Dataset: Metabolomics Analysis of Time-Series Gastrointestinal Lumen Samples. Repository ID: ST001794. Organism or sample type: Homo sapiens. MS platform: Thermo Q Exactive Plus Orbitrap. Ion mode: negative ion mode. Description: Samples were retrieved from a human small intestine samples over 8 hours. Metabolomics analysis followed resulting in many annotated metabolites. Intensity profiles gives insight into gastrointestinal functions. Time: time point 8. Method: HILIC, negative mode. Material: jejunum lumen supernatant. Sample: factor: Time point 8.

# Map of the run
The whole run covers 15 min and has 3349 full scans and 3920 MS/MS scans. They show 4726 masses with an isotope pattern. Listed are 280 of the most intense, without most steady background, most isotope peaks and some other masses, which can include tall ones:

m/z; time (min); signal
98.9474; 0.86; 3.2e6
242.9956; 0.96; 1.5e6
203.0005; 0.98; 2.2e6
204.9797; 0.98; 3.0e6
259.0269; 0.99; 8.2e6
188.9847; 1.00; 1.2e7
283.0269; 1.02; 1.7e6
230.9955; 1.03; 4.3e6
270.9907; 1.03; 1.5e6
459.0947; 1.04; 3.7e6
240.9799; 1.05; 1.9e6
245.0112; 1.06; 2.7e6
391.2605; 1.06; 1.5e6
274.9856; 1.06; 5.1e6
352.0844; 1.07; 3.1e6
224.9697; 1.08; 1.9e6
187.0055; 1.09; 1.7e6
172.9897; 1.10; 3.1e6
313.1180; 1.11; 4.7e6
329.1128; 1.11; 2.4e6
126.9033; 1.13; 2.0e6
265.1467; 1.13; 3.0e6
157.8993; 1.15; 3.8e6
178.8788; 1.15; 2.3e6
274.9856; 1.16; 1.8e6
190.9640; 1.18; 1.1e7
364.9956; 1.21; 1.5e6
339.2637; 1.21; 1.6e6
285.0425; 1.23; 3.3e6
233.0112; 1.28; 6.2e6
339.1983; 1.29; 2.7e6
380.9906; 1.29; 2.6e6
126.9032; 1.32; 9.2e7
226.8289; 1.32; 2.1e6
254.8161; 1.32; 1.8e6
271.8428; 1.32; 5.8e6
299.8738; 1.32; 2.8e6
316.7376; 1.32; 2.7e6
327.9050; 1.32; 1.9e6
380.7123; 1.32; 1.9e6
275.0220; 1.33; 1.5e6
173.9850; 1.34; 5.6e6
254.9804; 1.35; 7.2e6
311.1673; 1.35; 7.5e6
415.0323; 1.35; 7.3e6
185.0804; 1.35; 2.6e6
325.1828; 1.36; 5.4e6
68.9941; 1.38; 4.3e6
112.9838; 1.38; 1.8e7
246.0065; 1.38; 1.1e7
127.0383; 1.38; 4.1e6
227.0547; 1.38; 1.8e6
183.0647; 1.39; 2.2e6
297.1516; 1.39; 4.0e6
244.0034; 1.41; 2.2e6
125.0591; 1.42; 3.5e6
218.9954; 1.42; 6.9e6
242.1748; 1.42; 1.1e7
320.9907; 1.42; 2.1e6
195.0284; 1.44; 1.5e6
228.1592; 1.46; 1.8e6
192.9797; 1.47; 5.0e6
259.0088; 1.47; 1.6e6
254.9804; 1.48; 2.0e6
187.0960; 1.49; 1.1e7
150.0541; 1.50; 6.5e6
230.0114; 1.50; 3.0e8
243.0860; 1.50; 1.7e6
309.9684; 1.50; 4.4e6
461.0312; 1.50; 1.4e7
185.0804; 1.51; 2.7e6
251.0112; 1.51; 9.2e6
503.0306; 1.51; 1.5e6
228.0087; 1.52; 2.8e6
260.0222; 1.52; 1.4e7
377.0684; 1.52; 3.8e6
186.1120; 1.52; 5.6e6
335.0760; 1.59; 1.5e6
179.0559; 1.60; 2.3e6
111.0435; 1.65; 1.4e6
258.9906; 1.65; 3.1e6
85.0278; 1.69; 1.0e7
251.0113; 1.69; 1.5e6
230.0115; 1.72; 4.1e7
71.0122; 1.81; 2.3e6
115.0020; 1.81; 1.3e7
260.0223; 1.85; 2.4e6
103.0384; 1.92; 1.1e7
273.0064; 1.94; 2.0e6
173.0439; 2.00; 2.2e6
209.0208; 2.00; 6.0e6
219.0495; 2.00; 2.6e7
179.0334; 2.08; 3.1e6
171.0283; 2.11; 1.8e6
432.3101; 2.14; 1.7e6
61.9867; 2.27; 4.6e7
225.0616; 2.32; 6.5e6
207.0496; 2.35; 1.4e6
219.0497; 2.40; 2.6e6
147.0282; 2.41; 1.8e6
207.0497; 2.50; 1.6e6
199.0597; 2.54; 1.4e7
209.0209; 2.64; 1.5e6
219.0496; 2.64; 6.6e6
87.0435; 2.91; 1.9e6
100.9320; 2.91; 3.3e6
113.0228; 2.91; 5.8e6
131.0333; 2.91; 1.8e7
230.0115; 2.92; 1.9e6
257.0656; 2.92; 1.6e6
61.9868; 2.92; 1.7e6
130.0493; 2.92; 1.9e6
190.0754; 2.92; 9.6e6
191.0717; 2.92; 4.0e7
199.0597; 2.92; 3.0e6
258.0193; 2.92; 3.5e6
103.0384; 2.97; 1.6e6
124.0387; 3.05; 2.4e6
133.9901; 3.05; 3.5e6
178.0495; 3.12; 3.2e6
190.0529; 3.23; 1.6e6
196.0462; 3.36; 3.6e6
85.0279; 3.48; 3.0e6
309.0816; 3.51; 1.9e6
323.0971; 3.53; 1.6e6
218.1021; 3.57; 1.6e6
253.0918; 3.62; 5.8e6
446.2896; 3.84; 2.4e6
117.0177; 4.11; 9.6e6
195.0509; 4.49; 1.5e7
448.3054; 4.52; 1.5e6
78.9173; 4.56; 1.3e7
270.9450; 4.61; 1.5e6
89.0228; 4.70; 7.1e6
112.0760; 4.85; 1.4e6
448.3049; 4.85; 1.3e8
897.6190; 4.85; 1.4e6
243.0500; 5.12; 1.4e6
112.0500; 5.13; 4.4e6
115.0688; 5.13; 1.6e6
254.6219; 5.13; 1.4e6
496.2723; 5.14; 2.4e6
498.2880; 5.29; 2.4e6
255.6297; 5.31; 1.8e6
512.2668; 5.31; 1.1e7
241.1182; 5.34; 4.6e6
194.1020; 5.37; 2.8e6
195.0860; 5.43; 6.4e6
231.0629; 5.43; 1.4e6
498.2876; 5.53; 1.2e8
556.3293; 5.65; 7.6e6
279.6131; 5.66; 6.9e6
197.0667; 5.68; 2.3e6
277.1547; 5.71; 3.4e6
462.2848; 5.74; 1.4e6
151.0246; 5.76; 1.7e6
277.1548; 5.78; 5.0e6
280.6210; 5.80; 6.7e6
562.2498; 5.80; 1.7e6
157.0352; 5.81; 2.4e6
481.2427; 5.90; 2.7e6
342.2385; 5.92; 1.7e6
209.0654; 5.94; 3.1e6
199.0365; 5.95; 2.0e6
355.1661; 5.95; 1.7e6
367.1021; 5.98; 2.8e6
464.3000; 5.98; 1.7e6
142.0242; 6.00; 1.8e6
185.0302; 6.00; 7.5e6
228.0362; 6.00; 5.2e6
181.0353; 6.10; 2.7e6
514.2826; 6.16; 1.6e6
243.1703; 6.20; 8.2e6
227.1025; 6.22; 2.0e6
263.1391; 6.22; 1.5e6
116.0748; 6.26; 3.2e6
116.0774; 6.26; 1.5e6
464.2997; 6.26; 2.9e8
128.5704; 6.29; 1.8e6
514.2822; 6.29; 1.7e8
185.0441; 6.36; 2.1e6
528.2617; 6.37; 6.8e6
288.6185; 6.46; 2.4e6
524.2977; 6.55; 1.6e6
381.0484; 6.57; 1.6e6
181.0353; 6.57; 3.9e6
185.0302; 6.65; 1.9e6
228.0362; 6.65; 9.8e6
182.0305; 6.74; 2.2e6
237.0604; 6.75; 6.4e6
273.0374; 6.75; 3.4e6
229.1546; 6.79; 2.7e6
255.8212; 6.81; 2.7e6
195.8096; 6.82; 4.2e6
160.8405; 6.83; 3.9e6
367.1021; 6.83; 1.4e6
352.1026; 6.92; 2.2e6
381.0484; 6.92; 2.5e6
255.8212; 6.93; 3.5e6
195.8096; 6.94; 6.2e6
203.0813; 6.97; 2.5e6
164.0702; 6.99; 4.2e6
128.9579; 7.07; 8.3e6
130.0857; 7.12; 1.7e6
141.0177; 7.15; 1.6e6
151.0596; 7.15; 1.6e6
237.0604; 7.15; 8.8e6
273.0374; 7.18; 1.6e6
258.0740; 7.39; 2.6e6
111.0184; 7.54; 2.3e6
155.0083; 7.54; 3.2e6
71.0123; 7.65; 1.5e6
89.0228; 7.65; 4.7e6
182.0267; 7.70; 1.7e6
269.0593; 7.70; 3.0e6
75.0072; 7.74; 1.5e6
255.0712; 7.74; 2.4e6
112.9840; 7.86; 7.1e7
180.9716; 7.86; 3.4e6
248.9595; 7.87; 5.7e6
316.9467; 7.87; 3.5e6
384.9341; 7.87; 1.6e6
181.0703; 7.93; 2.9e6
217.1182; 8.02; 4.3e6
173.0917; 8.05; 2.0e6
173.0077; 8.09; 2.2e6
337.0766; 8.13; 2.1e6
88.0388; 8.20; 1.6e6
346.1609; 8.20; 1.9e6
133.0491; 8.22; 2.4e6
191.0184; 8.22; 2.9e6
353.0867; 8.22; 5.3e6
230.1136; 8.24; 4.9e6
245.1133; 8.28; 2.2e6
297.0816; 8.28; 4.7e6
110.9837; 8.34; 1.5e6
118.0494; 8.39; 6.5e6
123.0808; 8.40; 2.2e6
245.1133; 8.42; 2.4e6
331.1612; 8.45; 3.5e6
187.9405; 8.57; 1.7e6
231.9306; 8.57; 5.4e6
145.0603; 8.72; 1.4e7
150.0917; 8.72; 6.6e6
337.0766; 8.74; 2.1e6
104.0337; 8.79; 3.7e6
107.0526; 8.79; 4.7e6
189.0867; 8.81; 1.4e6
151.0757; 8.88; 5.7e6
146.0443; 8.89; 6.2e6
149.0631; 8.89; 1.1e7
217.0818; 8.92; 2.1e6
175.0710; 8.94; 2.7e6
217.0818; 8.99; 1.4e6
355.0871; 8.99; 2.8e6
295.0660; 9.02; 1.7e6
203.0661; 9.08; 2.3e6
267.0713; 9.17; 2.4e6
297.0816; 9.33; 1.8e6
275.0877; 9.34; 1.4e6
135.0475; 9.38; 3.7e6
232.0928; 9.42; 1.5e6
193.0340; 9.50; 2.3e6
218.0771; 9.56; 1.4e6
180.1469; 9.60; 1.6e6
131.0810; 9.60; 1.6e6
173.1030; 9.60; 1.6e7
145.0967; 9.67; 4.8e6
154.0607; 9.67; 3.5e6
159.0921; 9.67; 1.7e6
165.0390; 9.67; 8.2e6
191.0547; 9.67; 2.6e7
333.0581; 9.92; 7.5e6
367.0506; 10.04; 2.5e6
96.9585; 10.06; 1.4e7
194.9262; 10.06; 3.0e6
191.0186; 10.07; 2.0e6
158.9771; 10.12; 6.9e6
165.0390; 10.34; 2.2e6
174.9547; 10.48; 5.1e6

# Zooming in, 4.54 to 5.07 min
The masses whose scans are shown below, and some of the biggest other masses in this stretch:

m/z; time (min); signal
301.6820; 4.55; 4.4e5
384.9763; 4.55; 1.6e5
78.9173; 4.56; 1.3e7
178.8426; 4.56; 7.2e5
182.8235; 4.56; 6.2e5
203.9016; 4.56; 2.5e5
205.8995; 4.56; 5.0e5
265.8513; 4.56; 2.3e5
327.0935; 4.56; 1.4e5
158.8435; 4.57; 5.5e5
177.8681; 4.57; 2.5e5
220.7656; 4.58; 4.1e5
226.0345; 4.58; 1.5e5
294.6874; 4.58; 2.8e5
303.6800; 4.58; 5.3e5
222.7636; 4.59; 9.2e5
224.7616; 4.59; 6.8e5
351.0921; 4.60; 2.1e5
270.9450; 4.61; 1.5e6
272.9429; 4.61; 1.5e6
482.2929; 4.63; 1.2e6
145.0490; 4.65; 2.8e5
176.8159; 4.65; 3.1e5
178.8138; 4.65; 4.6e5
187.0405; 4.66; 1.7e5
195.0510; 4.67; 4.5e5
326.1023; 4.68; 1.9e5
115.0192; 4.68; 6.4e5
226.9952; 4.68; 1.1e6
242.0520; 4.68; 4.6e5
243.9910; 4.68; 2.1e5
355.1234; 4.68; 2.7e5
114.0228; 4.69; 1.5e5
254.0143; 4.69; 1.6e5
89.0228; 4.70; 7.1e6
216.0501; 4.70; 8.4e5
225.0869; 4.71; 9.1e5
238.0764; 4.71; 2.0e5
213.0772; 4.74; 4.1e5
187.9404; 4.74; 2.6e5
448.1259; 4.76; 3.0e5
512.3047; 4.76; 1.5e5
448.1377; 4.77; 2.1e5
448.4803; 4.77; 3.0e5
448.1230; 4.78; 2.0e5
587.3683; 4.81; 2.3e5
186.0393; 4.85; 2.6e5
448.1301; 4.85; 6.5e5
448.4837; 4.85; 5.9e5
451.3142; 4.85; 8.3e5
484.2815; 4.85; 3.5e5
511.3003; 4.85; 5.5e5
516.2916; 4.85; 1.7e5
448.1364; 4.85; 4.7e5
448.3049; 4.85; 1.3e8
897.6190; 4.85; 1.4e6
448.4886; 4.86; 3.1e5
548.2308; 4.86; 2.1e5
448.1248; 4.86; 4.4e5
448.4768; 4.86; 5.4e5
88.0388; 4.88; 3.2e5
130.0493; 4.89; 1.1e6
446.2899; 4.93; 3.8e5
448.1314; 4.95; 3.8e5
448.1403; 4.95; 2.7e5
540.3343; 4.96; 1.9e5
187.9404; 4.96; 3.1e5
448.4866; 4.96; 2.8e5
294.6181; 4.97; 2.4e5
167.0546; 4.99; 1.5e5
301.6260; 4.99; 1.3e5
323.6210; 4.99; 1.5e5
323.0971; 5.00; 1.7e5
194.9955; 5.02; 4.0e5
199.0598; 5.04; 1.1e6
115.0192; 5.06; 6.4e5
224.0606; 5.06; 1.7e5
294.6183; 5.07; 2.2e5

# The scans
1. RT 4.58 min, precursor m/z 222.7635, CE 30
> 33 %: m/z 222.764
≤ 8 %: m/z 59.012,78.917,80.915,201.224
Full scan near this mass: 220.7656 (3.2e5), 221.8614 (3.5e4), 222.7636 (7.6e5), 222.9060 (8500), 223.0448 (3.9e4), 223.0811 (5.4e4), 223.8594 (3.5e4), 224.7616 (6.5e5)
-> Likely inorganic or metal-containing ion. This scan alone may not settle the call. Estimated probability 0.78.

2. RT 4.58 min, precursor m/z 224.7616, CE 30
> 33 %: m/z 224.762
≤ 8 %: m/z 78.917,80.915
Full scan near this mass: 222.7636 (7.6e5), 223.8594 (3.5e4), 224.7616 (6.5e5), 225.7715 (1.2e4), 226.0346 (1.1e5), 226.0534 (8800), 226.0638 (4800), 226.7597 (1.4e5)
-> Likely inorganic or metal-containing ion. This scan alone may not settle the call. Estimated probability 0.78.

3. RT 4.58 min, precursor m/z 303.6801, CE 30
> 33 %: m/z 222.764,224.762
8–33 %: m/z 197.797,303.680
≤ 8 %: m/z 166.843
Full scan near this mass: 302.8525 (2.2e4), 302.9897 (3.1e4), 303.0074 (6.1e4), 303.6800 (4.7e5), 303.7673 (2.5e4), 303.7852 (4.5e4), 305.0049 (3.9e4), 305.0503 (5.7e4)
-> Likely inorganic or metal-containing ion. This scan alone may not settle the call. Estimated probability 0.78.

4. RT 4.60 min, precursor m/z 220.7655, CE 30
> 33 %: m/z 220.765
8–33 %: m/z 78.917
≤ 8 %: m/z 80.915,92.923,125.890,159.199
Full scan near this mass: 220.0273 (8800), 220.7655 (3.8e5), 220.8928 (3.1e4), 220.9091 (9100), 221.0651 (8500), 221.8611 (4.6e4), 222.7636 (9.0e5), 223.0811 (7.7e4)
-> Likely inorganic or metal-containing ion. Estimated probability 0.65.

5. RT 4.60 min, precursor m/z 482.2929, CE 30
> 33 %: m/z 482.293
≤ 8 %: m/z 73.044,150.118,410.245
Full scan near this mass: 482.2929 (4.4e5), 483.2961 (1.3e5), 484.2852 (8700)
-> Tentative composition C26H44NO5S-.

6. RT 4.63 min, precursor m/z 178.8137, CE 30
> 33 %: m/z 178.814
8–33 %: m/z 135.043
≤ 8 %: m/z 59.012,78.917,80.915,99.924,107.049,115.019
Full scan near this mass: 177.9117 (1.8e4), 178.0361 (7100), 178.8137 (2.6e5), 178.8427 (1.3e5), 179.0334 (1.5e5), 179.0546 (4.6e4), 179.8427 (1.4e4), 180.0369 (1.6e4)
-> Likely inorganic or metal-containing ion. Estimated probability 0.80. The spectrum may be mixed.

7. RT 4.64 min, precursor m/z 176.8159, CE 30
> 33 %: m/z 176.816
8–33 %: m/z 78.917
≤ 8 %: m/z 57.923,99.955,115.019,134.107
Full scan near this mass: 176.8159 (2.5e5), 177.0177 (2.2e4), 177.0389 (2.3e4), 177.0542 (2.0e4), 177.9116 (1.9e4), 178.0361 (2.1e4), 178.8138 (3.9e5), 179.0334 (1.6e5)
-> Likely inorganic or metal-containing ion. Estimated probability 0.65.

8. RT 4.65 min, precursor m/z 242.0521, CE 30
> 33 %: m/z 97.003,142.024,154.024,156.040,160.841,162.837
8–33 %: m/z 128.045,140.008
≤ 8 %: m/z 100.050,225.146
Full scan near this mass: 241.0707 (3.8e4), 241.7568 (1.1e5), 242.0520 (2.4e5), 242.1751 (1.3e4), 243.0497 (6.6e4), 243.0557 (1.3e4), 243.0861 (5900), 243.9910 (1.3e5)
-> Tentative composition C7H8N5O5-. Estimated probability 0.79.
Fragment ions:
- 97.003 = C3HN2O2-
- 100.050 = C3H6N3O-
- 128.045 = C4H6N3O2-
- 140.008 = C4H2N3O3-
- 142.024 = C4H4N3O3-
- 154.024 = C5H4N3O3- (loss of C2H4N2O2)
- 156.040 = C5H6N3O3- (loss of C2H2N2O2)

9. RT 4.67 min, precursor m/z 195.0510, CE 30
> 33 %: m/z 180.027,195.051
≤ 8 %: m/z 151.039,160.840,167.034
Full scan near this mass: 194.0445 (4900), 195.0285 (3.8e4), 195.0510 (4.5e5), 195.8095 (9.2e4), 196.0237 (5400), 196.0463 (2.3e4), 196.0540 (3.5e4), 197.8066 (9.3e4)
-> Tentatively 1,7-dimethyluric acid, Cn1c(=O)[nH]c2[nH]c(=O)n(C)c2c1=O (C7H8N4O3, [M-H]-). Estimated probability 0.57. Likely class: Imidazopyrimidines.
Structure candidates for C7H8N4O3 [M-H]-, most likely first:
- 1,7-dimethyluric acid, Cn1c(=O)[nH]c2[nH]c(=O)n(C)c2c1=O 0.57
- 6,8-dihydroxy-3,7-dimethylpurin-2-one, Cn1c(=O)[nH]c(=O)c2c1[nH]c(=O)n2C 0.07
- 1,3-dimethyluric acid, Cn1c(=O)c2[nH]c(=O)[nH]c2n(C)c1=O 0.05
- none of these 0.31

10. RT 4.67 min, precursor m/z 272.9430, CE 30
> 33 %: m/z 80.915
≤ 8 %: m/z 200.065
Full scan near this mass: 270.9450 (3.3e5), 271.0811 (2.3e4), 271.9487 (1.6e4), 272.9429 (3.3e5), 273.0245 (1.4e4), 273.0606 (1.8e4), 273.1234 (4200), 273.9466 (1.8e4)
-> Likely inorganic or metal-containing ion. Estimated probability 0.65.

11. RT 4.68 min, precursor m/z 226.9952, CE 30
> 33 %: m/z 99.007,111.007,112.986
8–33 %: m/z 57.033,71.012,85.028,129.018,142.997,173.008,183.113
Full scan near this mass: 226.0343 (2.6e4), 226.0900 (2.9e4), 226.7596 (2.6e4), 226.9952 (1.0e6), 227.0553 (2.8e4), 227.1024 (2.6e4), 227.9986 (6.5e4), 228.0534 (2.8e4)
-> Ion C6H8ClO7-, likely [M-H]- of C6H9ClO7; structure open. Estimated probability 0.81.
Fragment ions:
- 57.033 = C3H5O-
- 71.012 = C3H3O2-
- 85.028 = C4H5O2-
- 99.007 = C4H3O3-
- 111.007 = C5H3O3-
- 112.986 = C4HO4-
- 129.018 = C5H5O4- (loss of CH3ClO3)
- 142.997 = C5H3O5-
- 173.008 = C6H5O6-
Structure candidates, most likely first:
- O=C1OC(C(O)CO)C2(O)OC12O as [M+Cl]- 0.08
- 5-[(1S)-1,2-dihydroxyethyl]-4-hydroperoxyoxolane-2,3-dione, O=C1OC(C(O)CO)C(OO)C1=O as [M+Cl]- 0.07
- 5-[(1S)-1,2-dihydroxyethyl]-3,3-dihydroxyoxolane-2,4-dione, O=C1OC(C(O)CO)C(=O)C1(O)O as [M+Cl]- 0.06
- O=C(O)C(O)C(O)C(Cl)C(O)C(=O)O as [M-H]- (in silico) 0.04
- none of these 0.75

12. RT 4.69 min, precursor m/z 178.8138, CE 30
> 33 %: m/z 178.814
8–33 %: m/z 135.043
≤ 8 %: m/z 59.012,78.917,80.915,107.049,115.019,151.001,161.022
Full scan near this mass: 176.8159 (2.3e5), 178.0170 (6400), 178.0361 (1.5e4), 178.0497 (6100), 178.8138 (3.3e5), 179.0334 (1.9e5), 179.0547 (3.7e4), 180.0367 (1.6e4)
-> Likely inorganic or metal-containing ion. Estimated probability 0.80.

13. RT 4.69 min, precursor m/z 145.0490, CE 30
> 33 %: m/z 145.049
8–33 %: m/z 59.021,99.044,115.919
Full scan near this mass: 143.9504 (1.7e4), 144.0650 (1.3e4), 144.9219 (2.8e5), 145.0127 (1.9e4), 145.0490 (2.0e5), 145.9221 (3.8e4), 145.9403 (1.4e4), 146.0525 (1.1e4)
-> Tentative composition C6H9O4-. The spectrum may be mixed.

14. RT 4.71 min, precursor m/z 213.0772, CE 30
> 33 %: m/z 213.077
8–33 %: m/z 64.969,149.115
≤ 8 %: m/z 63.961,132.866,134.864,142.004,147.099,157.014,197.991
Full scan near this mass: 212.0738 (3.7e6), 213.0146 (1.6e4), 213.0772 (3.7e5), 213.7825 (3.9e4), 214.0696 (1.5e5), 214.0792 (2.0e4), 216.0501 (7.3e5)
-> Losses from the precursor: C4H8 to 157.014.

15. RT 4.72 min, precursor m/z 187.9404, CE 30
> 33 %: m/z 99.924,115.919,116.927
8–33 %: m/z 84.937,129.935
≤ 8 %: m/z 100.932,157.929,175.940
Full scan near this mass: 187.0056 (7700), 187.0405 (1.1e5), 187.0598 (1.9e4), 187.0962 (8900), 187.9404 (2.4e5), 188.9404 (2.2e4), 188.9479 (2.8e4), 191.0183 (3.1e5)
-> Likely inorganic or metal-containing ion. Estimated probability 0.80.

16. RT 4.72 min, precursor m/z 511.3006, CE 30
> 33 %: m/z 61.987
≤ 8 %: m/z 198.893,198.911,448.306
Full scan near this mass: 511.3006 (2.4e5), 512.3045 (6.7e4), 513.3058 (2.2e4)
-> Candidate ion formulas, none certain: C26H43N2O8- 0.19.

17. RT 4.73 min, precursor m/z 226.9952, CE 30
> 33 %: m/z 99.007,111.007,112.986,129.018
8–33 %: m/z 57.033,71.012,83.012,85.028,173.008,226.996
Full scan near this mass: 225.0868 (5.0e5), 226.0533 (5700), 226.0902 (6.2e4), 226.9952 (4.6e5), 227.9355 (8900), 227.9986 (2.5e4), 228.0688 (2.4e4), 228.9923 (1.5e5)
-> Ion C6H8ClO7-, likely [M-H]- of C6H9ClO7; structure open. Estimated probability 0.81.
Fragment ions:
- 57.033 = C3H5O-
- 71.012 = C3H3O2-
- 83.012 = C4H3O2-
- 85.028 = C4H5O2-
- 99.007 = C4H3O3-
- 111.007 = C5H3O3-
- 112.986 = C4HO4-
- 129.018 = C5H5O4- (loss of CH3ClO3)
- 173.008 = C6H5O6-
- 226.996 = C6H8ClO7- (precursor)
Structure candidates, most likely first:
- O=C1OC(C(O)CO)C2(O)OC12O as [M+Cl]- 0.08
- 5-[(1S)-1,2-dihydroxyethyl]-4-hydroperoxyoxolane-2,3-dione, O=C1OC(C(O)CO)C(OO)C1=O as [M+Cl]- 0.07
- 5-[(1S)-1,2-dihydroxyethyl]-3,3-dihydroxyoxolane-2,4-dione, O=C1OC(C(O)CO)C(=O)C1(O)O as [M+Cl]- 0.06
- O=C(O)C(O)C(O)C(Cl)C(O)C(=O)O as [M-H]- (in silico) 0.04
- none of these 0.75

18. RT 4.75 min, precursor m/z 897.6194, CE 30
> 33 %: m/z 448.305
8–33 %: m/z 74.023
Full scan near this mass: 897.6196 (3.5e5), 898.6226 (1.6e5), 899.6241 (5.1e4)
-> Tentative composition C52H85N2O10-. Estimated probability 0.76.
Fragment ions:
- 74.023 = C2H4NO2-

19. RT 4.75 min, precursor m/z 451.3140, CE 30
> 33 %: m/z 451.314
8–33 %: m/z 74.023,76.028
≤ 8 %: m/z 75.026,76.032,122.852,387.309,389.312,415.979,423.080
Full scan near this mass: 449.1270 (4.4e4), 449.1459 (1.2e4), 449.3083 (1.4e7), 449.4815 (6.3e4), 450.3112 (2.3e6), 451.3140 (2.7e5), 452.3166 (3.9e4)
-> By mass alone: 74.023 C2H4NO2-. Commonly read as 74.023 (glycinate), though other structures fit. Candidate ion formulas, none certain: C25H43N2O5- 0.12.

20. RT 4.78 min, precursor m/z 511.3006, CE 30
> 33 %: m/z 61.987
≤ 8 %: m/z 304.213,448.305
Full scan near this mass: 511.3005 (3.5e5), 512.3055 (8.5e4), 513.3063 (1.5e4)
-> Candidate ion formulas, none certain: C26H43N2O8- 0.19.

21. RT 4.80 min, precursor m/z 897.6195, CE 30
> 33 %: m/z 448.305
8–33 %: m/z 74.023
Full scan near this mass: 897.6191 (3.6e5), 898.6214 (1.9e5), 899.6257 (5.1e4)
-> Tentative composition C52H85N2O10-. Estimated probability 0.76.
Fragment ions:
- 74.023 = C2H4NO2-

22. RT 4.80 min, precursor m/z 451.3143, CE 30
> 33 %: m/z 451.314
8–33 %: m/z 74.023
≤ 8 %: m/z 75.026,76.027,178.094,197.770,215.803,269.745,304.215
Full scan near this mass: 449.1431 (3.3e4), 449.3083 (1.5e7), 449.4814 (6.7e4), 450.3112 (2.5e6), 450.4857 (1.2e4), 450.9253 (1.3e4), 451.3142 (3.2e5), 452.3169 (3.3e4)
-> By mass alone: 74.023 C2H4NO2-. Commonly read as 74.023 (glycinate), though other structures fit. Candidate ion formulas, none certain: C25H43N2O5- 0.08.

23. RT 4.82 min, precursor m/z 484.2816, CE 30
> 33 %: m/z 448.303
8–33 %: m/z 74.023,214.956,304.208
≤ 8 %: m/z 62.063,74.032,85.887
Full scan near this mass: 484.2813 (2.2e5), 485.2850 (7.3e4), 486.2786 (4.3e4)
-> Likely Glycoursodeoxycholic acid, CC(CCC(=O)NCC(=O)O)C1CCC2C3C(O)CC4CC(O)CCC4(C)C3CCC12C or a close isomer (C26H43NO5, [M+Cl]-). Estimated probability 0.75.
Fragment ions:
- 74.023 = C2H4NO2-
- 304.208 = C15H30NO5-
- 448.303 = C26H42NO5- (loss of HCl)
Structure candidates for C26H43NO5 [M+Cl]-, most likely first:
- Glycoursodeoxycholic acid, CC(CCC(=O)NCC(=O)O)C1CCC2C3C(O)CC4CC(O)CCC4(C)C3CCC12C 0.26
- Glycohyodeoxycholic acid, CC(CCC(=O)NCC(=O)O)C1CCC2C3CC(O)C4CC(O)CCC4(C)C3CCC12C 0.09
- glycodeoxycholic acid, CC(CCC(=O)NCC(=O)O)C1CCC2C3CCC4CC(O)CCC4(C)C3CC(O)C12C 0.09
- none of these 0.56

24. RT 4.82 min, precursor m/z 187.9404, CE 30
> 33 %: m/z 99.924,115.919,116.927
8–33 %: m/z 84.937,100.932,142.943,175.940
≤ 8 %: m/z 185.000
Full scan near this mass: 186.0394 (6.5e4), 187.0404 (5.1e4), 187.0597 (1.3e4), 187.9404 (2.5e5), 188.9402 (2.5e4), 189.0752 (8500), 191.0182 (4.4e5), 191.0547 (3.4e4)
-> Likely inorganic or metal-containing ion. Estimated probability 0.80.

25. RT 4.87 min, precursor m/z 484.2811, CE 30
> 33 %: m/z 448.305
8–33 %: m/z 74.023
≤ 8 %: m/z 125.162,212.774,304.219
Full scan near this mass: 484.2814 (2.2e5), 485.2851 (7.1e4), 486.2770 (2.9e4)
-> Likely Glycoursodeoxycholic acid, CC(CCC(=O)NCC(=O)O)C1CCC2C3C(O)CC4CC(O)CCC4(C)C3CCC12C or a close isomer (C26H43NO5, [M+Cl]-). Estimated probability 0.77.
Fragment ions:
- 74.023 = C2H4NO2-
- 448.305 = C26H42NO5- (loss of HCl)
Structure candidates for C26H43NO5 [M+Cl]-, most likely first:
- Glycoursodeoxycholic acid, CC(CCC(=O)NCC(=O)O)C1CCC2C3C(O)CC4CC(O)CCC4(C)C3CCC12C 0.26
- Glycohyodeoxycholic acid, CC(CCC(=O)NCC(=O)O)C1CCC2C3CC(O)C4CC(O)CCC4(C)C3CCC12C 0.09
- glycodeoxycholic acid, CC(CCC(=O)NCC(=O)O)C1CCC2C3CCC4CC(O)CCC4(C)C3CC(O)C12C 0.09
- none of these 0.56

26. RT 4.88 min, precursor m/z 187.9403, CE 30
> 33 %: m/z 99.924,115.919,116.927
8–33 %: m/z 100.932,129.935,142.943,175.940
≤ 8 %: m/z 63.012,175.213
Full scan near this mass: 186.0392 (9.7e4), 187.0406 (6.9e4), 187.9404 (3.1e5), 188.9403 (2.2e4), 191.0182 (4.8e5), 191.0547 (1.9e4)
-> Likely inorganic or metal-containing ion. Estimated probability 0.80.

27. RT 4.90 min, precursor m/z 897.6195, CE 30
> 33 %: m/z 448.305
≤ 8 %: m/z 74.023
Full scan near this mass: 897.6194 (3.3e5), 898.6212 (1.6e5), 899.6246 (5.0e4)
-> Comes out with scan 23, and the two masses fit one molecule, C26H43NO5, as [M+Cl]- there and [2M-H]- here. The ion is then C52H85N2O10-.
Fragment ions:
- 74.023 = C2H4NO2-

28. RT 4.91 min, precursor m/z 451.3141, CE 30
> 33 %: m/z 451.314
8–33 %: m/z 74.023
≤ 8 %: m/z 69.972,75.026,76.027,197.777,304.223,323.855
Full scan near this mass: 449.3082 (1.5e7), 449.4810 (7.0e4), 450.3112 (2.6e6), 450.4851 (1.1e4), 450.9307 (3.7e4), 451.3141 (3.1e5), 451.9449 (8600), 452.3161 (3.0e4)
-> By mass alone: 74.023 C2H4NO2-. Commonly read as 74.023 (glycinate), though other structures fit. Candidate ion formulas, none certain: C25H43N2O5- 0.12.

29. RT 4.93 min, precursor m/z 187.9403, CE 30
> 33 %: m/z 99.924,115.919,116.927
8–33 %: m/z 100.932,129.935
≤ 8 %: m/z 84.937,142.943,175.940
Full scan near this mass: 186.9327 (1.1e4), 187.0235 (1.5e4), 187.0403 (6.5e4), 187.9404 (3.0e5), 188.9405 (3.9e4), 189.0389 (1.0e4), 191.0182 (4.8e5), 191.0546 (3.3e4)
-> Likely inorganic or metal-containing ion. Estimated probability 0.80.

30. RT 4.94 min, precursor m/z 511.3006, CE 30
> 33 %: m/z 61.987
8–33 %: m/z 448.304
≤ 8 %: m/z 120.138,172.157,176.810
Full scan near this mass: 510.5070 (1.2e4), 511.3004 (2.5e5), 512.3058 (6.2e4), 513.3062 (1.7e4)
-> Appears at about the same time as scan 23, and the two masses fit one molecule, C26H43NO5, as [M+Cl]- there and [M+NO3]- here. Going by this scan only: Candidate ion formulas, none certain: C26H43N2O8- 0.19.

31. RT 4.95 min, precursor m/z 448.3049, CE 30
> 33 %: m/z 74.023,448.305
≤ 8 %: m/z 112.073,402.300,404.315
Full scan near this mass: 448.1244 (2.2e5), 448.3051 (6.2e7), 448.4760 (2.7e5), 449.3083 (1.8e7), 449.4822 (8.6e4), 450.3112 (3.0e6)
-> Appears at about the same time as scan 23, and together they fit one molecule, C26H43NO5, as [M+Cl]- there and [M-H]- here. [M-H]- of C26H43NO5: Glycoursodeoxycholic acid, CC(CCC(=O)NCC(=O)O)C1CCC2C3C(O)CC4CC(O)CCC4(C)C3CCC12C, or an isomer much like it. Estimated probability 0.95. Likely class: Steroids and steroid derivatives.
Fragment ions:
- 74.023 = C2H4NO2-
- 404.315 = C25H42NO3- (loss of CO2)
- 448.305 = C26H42NO5- (precursor)

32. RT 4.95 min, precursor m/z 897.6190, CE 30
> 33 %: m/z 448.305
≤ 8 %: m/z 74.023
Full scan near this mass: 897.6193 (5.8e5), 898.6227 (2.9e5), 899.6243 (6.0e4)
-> Elutes with scan 23, and the two masses fit one molecule, C26H43NO5, as [M+Cl]- there and [2M-H]- here. The ion is then C52H85N2O10-.
Fragment ions:
- 74.023 = C2H4NO2-
- 448.305 = C26H42NO5-

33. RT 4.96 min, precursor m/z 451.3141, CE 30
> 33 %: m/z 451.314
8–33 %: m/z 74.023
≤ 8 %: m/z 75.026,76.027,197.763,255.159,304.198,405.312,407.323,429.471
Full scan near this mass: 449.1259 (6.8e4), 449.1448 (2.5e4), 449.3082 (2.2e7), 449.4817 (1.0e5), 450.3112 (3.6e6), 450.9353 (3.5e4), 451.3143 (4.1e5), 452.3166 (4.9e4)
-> By mass alone: 74.023 C2H4NO2-. Commonly read as 74.023 (glycinate), though other structures fit. Candidate ion formulas, none certain: C25H43N2O5- 0.36.

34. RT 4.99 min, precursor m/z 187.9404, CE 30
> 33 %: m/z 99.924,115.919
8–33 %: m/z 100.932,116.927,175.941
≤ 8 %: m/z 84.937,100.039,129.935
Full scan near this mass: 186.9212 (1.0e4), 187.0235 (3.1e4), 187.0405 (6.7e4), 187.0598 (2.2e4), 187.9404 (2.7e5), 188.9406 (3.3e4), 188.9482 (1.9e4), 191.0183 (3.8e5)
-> Likely inorganic or metal-containing ion. Estimated probability 0.80.

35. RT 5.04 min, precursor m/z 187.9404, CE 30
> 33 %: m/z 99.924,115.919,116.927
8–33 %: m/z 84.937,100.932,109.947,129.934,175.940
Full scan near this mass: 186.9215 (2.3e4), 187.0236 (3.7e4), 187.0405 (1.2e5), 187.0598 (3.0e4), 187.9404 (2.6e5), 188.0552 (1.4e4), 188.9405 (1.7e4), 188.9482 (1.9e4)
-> Likely inorganic or metal-containing ion. Estimated probability 0.80.

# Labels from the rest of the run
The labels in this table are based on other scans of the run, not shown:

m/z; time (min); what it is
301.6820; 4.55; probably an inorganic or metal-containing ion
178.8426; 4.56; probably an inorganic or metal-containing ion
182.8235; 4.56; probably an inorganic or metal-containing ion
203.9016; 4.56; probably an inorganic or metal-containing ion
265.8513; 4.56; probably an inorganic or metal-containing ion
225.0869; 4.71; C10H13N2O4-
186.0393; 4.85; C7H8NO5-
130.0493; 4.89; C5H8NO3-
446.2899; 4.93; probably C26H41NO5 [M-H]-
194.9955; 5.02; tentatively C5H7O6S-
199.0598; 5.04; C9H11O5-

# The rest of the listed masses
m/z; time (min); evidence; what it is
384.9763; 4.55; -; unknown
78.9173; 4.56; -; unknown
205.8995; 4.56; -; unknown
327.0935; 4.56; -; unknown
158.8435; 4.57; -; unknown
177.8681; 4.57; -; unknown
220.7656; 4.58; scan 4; probably an inorganic or metal-containing ion
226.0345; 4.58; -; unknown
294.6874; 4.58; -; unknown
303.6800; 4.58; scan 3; probably an inorganic or metal-containing ion
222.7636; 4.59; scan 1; probably an inorganic or metal-containing ion
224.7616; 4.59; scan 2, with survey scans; probably an isotope peak of 222.7636
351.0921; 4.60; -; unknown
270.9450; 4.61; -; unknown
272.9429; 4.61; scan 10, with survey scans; probably an isotope peak of 270.9450
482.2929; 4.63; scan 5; tentatively C26H44NO5S-
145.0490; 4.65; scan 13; tentatively C6H9O4- (the spectrum may be mixed)
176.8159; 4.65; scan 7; probably an inorganic or metal-containing ion
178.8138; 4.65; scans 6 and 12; probably an inorganic or metal-containing ion
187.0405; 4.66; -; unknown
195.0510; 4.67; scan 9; tentatively 1,7-dimethyluric acid, C7H8N4O3 [M-H]-
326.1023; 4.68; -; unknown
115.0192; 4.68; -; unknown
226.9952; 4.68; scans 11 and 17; probably C6H9ClO7 [M-H]-
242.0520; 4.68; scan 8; tentatively C7H8N5O5-
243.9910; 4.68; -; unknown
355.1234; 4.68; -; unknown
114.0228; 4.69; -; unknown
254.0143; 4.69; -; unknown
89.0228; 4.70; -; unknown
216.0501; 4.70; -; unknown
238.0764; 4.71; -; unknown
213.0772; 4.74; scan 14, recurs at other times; unknown (perhaps background, or a peak's tail)
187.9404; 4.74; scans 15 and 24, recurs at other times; probably an inorganic or metal-containing ion (perhaps background, or a peak's tail)
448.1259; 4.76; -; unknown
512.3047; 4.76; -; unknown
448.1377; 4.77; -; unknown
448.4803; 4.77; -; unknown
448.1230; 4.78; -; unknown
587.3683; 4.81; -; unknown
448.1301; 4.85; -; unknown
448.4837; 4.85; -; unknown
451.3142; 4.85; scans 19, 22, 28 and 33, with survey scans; probably an isotope peak of 448.3049
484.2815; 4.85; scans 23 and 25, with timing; probably [M+Cl]- of the molecule that gives 448.3049 (Glycoursodeoxycholic acid or an isomer)
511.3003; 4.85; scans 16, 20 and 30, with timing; probably [M+NO3]- of the molecule that gives 448.3049 (Glycoursodeoxycholic acid or an isomer)
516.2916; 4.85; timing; probably [M-H+HCOONa]- of the molecule that gives 448.3049 (Glycoursodeoxycholic acid or an isomer)
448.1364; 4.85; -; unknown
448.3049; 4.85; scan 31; Glycoursodeoxycholic acid or an isomer, C26H43NO5 [M-H]-
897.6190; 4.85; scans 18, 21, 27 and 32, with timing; probably [2M-H]- of the molecule that gives 448.3049 (Glycoursodeoxycholic acid or an isomer)
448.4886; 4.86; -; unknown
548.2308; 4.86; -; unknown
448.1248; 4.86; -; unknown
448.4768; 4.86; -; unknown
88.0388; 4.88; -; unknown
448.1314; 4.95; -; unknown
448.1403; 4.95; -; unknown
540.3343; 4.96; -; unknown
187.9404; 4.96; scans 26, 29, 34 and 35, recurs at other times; probably an inorganic or metal-containing ion (perhaps background, or a peak's tail)
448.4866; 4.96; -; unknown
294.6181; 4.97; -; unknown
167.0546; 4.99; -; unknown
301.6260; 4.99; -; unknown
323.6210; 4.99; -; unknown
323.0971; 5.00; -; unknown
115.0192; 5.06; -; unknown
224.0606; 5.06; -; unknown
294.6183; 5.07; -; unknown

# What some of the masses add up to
- At 4.85 min, 5 masses probably come from one molecule, Glycoursodeoxycholic acid or an isomer (C26H43NO5): 448.3049 [M-H]-, 484.2815 [M+Cl]-, 511.3003 [M+NO3]-, 516.2916 [M-H+HCOONa]- and 897.6190 [2M-H]-.